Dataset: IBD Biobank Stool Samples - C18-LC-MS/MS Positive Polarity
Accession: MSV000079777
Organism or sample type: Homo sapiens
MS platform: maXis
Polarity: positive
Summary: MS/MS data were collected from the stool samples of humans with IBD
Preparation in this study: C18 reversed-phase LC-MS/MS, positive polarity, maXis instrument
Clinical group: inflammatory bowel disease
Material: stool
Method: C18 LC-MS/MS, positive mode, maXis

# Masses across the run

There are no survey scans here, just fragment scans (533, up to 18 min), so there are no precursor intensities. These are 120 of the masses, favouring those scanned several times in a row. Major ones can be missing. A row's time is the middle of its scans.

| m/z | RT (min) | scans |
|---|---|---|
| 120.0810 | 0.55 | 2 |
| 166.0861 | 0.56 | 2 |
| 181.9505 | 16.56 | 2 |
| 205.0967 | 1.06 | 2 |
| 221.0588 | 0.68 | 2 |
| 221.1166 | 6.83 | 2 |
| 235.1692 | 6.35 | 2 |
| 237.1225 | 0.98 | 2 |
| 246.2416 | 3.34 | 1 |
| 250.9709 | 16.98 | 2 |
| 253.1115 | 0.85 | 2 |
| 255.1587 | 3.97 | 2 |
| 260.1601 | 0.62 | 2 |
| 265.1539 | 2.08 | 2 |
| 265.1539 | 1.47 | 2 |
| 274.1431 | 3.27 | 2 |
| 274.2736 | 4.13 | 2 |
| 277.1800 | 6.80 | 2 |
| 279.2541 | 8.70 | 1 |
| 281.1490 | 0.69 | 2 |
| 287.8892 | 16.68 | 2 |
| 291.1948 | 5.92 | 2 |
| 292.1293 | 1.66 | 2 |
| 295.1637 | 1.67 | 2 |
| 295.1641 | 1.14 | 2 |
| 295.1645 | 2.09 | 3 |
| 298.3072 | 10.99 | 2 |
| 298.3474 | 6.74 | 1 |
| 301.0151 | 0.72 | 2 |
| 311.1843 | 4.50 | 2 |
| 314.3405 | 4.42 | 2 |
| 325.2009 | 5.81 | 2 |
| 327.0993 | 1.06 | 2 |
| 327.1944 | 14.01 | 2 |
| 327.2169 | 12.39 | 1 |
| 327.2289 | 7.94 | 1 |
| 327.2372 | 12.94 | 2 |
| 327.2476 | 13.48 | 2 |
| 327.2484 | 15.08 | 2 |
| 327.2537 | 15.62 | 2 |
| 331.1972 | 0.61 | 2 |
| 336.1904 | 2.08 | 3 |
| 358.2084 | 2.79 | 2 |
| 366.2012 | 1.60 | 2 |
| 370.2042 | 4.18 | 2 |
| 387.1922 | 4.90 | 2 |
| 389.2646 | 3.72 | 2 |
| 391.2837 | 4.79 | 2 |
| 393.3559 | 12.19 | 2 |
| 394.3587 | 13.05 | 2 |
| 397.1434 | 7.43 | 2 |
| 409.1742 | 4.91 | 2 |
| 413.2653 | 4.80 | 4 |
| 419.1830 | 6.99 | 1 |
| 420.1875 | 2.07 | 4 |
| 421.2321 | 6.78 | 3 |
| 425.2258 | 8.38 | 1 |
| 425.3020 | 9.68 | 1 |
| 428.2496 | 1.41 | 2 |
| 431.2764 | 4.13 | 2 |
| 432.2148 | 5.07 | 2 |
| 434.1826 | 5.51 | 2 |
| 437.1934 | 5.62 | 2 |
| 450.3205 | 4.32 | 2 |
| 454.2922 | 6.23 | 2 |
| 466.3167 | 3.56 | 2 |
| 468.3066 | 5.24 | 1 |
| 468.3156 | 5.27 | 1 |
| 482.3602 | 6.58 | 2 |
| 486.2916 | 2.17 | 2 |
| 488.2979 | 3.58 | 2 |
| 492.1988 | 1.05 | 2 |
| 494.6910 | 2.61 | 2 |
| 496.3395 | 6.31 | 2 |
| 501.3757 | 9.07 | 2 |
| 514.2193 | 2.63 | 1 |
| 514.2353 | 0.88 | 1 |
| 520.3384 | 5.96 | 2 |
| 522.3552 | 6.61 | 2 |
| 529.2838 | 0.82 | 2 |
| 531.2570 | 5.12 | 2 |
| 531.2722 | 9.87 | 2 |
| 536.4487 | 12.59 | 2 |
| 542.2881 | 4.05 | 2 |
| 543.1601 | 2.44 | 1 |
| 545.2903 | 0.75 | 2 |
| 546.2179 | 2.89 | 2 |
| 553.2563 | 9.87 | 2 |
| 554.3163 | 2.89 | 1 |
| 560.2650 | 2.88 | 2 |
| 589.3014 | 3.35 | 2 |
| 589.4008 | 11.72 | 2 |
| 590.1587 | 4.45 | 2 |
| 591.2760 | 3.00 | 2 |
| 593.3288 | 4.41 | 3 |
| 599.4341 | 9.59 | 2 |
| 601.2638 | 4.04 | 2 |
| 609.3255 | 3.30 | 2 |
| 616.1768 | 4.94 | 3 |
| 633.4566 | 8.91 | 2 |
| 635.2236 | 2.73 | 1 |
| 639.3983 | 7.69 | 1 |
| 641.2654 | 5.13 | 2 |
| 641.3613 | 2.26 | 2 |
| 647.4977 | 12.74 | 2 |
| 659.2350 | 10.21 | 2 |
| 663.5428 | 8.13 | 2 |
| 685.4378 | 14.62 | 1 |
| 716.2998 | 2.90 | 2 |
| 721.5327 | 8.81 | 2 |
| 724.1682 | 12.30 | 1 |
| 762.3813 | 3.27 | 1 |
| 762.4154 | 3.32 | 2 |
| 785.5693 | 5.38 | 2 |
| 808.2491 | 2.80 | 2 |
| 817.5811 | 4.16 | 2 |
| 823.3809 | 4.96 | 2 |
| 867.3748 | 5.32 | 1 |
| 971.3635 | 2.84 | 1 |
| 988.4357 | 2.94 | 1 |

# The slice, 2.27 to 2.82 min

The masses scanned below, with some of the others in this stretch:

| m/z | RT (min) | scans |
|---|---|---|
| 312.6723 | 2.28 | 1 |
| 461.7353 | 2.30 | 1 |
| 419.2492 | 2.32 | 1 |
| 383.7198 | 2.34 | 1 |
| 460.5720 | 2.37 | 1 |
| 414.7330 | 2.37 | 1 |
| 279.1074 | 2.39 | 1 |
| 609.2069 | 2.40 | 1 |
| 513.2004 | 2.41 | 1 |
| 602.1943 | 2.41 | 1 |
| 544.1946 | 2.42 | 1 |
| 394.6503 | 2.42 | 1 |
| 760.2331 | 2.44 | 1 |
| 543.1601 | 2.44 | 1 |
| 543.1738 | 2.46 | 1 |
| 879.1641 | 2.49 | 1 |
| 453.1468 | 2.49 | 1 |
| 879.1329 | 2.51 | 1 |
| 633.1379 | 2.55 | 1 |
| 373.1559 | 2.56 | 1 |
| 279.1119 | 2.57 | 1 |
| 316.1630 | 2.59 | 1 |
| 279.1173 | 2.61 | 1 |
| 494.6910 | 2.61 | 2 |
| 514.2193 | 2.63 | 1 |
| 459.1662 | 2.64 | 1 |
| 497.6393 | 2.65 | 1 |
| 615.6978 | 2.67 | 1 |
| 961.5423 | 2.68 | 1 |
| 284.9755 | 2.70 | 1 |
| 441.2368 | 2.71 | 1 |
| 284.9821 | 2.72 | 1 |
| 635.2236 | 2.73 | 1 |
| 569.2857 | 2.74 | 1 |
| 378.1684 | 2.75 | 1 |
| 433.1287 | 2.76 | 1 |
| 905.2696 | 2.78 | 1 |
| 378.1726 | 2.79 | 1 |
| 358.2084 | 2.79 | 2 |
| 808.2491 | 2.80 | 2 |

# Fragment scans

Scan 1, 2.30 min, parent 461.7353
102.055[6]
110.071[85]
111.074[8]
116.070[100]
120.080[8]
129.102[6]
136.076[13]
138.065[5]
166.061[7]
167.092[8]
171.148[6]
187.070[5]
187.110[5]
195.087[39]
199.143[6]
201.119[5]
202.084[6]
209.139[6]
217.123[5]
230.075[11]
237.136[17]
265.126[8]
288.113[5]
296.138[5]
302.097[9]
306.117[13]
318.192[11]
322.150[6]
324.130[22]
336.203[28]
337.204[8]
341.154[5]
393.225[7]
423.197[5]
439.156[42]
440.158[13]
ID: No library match. Formula: undetermined. Fragments with one fitting formula: 120.080 C8H10N+, 116.070 C5H10NO2+, 102.055 C4H8NO2+.

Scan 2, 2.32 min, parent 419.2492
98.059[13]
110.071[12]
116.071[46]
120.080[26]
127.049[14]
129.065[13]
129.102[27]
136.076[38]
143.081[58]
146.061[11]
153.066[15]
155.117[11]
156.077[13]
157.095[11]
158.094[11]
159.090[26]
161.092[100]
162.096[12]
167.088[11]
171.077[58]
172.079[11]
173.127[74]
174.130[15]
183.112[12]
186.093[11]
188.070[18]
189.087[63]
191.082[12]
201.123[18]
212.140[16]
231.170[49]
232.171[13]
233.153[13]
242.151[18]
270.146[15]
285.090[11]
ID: [M+H]+ of C18H34N4O7; a weak lead is CC(C)CC(NC(=O)C(NC(=O)C(NC(=O)C(N)CO)C(C)O)C(C)C)C(=O)O or something close to it. Estimated probability 0.50.
Chance of each structure for C18H34N4O7 [M+H]+: 0.21 CC(C)CC(NC(=O)C(NC(=O)C(NC(=O)C(N)CO)C(C)O)C(C)C)C(=O)O; 0.04 CCC(C)C(NC(=O)C(NC(=O)C(NC(=O)C(N)CO)C(C)O)C(C)C)C(=O)O (in silico); 0.75 none of these
Fragment ions: 110.071 C5H8N3+; 116.071 C5H10NO2+; 120.080 C8H10N+; 127.049 C5H7N2O2+; 129.065 C5H9N2O2+; 129.102 C6H13N2O+; 136.076 C8H10NO+; 143.081 C6H11N2O2+; 153.066 C7H9N2O2+; 155.117 C8H15N2O+; 159.090 C10H11N2+; 161.092 C6H13N2O3+; 171.077 C7H11N2O3+; 173.127 C8H17N2O2+; 183.112 C9H15N2O2+; 188.070 C11H10NO2+; 189.087 C7H13N2O4+; 191.082 C10H11N2O2+; 201.123 C9H17N2O3+; 231.170 C11H23N2O3+; 233.153 C15H21O2+; 242.151 C16H20NO+

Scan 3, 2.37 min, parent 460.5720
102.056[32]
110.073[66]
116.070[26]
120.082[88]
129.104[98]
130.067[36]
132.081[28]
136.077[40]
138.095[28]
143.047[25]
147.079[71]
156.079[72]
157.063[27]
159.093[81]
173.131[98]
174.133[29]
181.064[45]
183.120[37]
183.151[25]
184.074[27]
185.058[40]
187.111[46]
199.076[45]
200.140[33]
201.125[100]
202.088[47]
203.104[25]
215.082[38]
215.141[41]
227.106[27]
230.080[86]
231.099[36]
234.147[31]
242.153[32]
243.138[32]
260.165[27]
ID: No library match. Formula: undetermined. Fragments with one fitting formula: 132.081 C9H10N+, 116.070 C5H10NO2+, 102.056 C4H8NO2+.

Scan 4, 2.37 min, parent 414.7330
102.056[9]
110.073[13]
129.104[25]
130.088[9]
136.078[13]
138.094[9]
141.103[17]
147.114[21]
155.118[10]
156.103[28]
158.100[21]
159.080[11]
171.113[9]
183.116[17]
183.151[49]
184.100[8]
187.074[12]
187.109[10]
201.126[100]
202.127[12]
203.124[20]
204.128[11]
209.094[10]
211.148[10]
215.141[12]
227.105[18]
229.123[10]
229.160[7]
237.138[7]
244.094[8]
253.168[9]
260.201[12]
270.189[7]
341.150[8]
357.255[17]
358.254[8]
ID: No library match. Formula: undetermined. Fragments with one fitting formula: 156.103 C8H14NO2+, 155.118 C8H15N2O+, 141.103 C7H13N2O+.

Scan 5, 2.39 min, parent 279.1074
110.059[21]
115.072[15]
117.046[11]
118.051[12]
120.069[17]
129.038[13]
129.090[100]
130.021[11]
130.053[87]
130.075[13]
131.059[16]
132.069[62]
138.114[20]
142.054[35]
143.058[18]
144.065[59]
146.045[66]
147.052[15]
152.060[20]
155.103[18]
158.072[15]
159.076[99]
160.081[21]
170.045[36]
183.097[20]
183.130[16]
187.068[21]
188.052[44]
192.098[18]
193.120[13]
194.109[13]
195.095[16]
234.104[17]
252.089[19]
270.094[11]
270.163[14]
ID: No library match. Formula candidates: C12H15N4O4+ 0.17. Fragments with one fitting formula: 144.065 C6H10NO3+.

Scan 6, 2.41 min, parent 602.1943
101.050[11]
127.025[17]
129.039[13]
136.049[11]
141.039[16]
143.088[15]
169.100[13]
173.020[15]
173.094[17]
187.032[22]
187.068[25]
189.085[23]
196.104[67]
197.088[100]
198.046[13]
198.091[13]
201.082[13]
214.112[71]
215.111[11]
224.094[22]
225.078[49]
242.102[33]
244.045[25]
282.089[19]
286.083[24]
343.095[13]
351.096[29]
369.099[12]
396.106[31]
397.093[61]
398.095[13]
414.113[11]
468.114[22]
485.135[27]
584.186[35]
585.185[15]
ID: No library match. Formula: undetermined. Neutral losses: H2O to 584.186.

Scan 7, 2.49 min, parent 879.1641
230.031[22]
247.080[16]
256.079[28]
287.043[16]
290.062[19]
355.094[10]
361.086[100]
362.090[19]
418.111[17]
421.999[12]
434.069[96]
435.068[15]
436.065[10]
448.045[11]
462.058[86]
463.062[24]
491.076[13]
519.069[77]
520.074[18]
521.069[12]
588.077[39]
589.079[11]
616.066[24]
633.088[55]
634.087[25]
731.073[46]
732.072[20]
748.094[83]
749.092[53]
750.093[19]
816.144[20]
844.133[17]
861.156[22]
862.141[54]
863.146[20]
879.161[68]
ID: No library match. Formula: undetermined. Neutral losses: NH3 to 862.141, H2O to 861.156.

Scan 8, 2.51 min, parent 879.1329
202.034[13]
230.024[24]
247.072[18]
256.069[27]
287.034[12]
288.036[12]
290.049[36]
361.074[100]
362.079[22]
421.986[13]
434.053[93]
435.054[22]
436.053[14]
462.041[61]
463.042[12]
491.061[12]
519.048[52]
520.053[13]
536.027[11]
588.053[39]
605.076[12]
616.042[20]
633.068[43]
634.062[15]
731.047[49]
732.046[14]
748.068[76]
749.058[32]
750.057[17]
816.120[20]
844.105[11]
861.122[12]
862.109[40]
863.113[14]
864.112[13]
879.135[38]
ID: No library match. Formula: undetermined. Neutral losses: NH3 to 862.109, H2O to 861.122.

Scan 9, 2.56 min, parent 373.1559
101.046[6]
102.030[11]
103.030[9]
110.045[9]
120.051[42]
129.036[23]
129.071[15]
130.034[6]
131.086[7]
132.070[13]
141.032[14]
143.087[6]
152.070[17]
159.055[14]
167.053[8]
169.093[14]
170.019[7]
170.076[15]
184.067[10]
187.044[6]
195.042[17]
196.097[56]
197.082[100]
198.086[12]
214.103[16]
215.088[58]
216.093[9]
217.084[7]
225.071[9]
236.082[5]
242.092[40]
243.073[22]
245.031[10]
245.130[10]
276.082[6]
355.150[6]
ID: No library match. Formula: undetermined. Neutral losses: C8H13NO5 to 170.076. Fragments with one fitting formula: 129.071 C10H9+.

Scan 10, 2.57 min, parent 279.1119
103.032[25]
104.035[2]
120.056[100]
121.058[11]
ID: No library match. Formula candidates: C9H19N4O4S+ 0.12.

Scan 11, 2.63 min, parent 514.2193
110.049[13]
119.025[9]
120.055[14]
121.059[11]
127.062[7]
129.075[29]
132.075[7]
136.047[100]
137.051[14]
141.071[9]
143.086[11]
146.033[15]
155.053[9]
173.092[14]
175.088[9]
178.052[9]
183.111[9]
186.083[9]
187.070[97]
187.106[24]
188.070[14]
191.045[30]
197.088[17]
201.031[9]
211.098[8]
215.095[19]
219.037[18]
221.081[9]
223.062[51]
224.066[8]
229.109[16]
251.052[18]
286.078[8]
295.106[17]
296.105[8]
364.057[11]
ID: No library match. Formula: undetermined. Fragments with one fitting formula: 143.086 C11H11+.

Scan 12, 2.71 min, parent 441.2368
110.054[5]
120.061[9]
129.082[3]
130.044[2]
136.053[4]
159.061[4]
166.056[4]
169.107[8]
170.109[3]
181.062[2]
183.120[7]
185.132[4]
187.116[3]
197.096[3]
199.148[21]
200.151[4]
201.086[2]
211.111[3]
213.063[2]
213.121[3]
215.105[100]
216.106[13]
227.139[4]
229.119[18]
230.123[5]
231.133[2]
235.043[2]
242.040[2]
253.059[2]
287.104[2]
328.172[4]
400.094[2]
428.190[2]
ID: Ion formula probably C25H33N2O5+. Estimated probability 0.52.
Fragment ions: 185.132 C14H17+; 199.148 C15H19+; 215.105 C14H15O2+; 229.119 C10H17N2O4+

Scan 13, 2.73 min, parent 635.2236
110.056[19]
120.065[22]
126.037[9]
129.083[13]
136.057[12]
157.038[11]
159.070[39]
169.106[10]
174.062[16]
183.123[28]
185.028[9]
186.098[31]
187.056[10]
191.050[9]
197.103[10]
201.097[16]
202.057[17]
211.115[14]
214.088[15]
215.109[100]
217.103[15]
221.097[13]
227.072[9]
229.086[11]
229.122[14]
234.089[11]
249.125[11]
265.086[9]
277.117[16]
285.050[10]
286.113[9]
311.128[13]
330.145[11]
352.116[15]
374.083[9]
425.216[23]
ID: C32H33F2N6O4S+ fits the precursor's mass; [M+H]+ of C32H32F2N6O4S. Structure not assigned.
Fragment ions: 120.065 C4H10NO3+; 129.083 C6H10FN2+; 136.057 C5H8F2NO+; 159.070 C5H11N4S+; 183.123 C8H15N4O+

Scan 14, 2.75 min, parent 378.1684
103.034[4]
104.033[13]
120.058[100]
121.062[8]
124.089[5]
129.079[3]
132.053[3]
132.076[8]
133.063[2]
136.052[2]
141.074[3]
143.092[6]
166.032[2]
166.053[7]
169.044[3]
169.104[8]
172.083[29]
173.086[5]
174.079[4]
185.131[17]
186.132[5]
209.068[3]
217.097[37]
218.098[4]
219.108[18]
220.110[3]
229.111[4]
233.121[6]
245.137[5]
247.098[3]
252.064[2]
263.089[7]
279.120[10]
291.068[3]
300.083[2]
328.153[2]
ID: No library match. Formula candidates: C15H28N3O6S+ 0.11. Fragments with one fitting formula: 143.092 C5H11N4O+, 104.033 C3H6NO3+.

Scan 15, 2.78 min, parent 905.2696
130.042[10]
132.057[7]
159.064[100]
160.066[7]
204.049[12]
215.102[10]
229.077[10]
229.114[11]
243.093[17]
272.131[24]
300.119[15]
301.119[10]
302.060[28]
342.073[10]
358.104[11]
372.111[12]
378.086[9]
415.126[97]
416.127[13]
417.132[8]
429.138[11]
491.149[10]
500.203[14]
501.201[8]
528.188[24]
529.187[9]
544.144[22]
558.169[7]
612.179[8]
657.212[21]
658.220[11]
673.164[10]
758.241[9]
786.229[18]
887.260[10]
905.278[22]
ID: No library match. Formula: undetermined. Neutral losses: H2O to 887.260.

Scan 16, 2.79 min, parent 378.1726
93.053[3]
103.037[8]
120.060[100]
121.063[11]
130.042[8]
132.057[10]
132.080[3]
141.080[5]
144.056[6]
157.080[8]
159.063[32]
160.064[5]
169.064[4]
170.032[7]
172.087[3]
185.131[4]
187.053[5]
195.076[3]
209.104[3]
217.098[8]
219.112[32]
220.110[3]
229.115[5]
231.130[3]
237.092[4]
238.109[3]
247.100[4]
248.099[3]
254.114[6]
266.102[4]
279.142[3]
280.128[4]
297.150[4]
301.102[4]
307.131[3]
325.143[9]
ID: Ion formula probably C20H28NO4S+. Estimated probability 0.66.
Fragment ions: 159.063 C7H11O4+; 169.064 C12H9O+; 237.092 C13H17O2S+; 247.100 C11H19O4S+; 297.150 C16H25O3S+ (C4H3NO lost)

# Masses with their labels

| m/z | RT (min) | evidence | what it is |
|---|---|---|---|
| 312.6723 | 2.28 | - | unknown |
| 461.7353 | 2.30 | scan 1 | unknown |
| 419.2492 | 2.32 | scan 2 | tentatively CC(C)CC(NC(=O)C(NC(=O)C(NC(=O)C(N)CO)C(C)O)C(C)C)C(=O)O or an isomer, C18H34N4O7 [M+H]+ |
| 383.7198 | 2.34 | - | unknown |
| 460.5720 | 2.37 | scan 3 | unknown |
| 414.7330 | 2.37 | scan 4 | unknown |
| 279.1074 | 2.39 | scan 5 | unknown |
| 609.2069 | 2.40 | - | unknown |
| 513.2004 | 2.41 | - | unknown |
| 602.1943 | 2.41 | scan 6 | unknown |
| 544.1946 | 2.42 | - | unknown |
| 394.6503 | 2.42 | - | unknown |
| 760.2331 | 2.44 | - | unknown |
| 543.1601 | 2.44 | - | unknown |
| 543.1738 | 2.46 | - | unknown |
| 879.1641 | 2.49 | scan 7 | unknown |
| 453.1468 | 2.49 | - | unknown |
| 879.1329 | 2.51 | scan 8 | unknown |
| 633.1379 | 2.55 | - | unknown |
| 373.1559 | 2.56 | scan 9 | unknown |
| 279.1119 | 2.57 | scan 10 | unknown |
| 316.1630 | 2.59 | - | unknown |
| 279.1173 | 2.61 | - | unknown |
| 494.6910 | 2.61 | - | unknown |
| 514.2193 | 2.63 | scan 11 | unknown |
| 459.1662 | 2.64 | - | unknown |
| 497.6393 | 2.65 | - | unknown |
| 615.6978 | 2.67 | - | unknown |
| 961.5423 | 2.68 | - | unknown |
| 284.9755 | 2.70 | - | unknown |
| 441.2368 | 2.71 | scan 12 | tentatively C25H33N2O5+ |
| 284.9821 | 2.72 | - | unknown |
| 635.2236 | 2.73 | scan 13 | probably C32H32F2N6O4S [M+H]+ |
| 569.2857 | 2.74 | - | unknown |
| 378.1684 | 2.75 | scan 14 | unknown |
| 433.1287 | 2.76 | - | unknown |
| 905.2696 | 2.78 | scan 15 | unknown |
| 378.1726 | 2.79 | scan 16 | tentatively C20H28NO4S+ |
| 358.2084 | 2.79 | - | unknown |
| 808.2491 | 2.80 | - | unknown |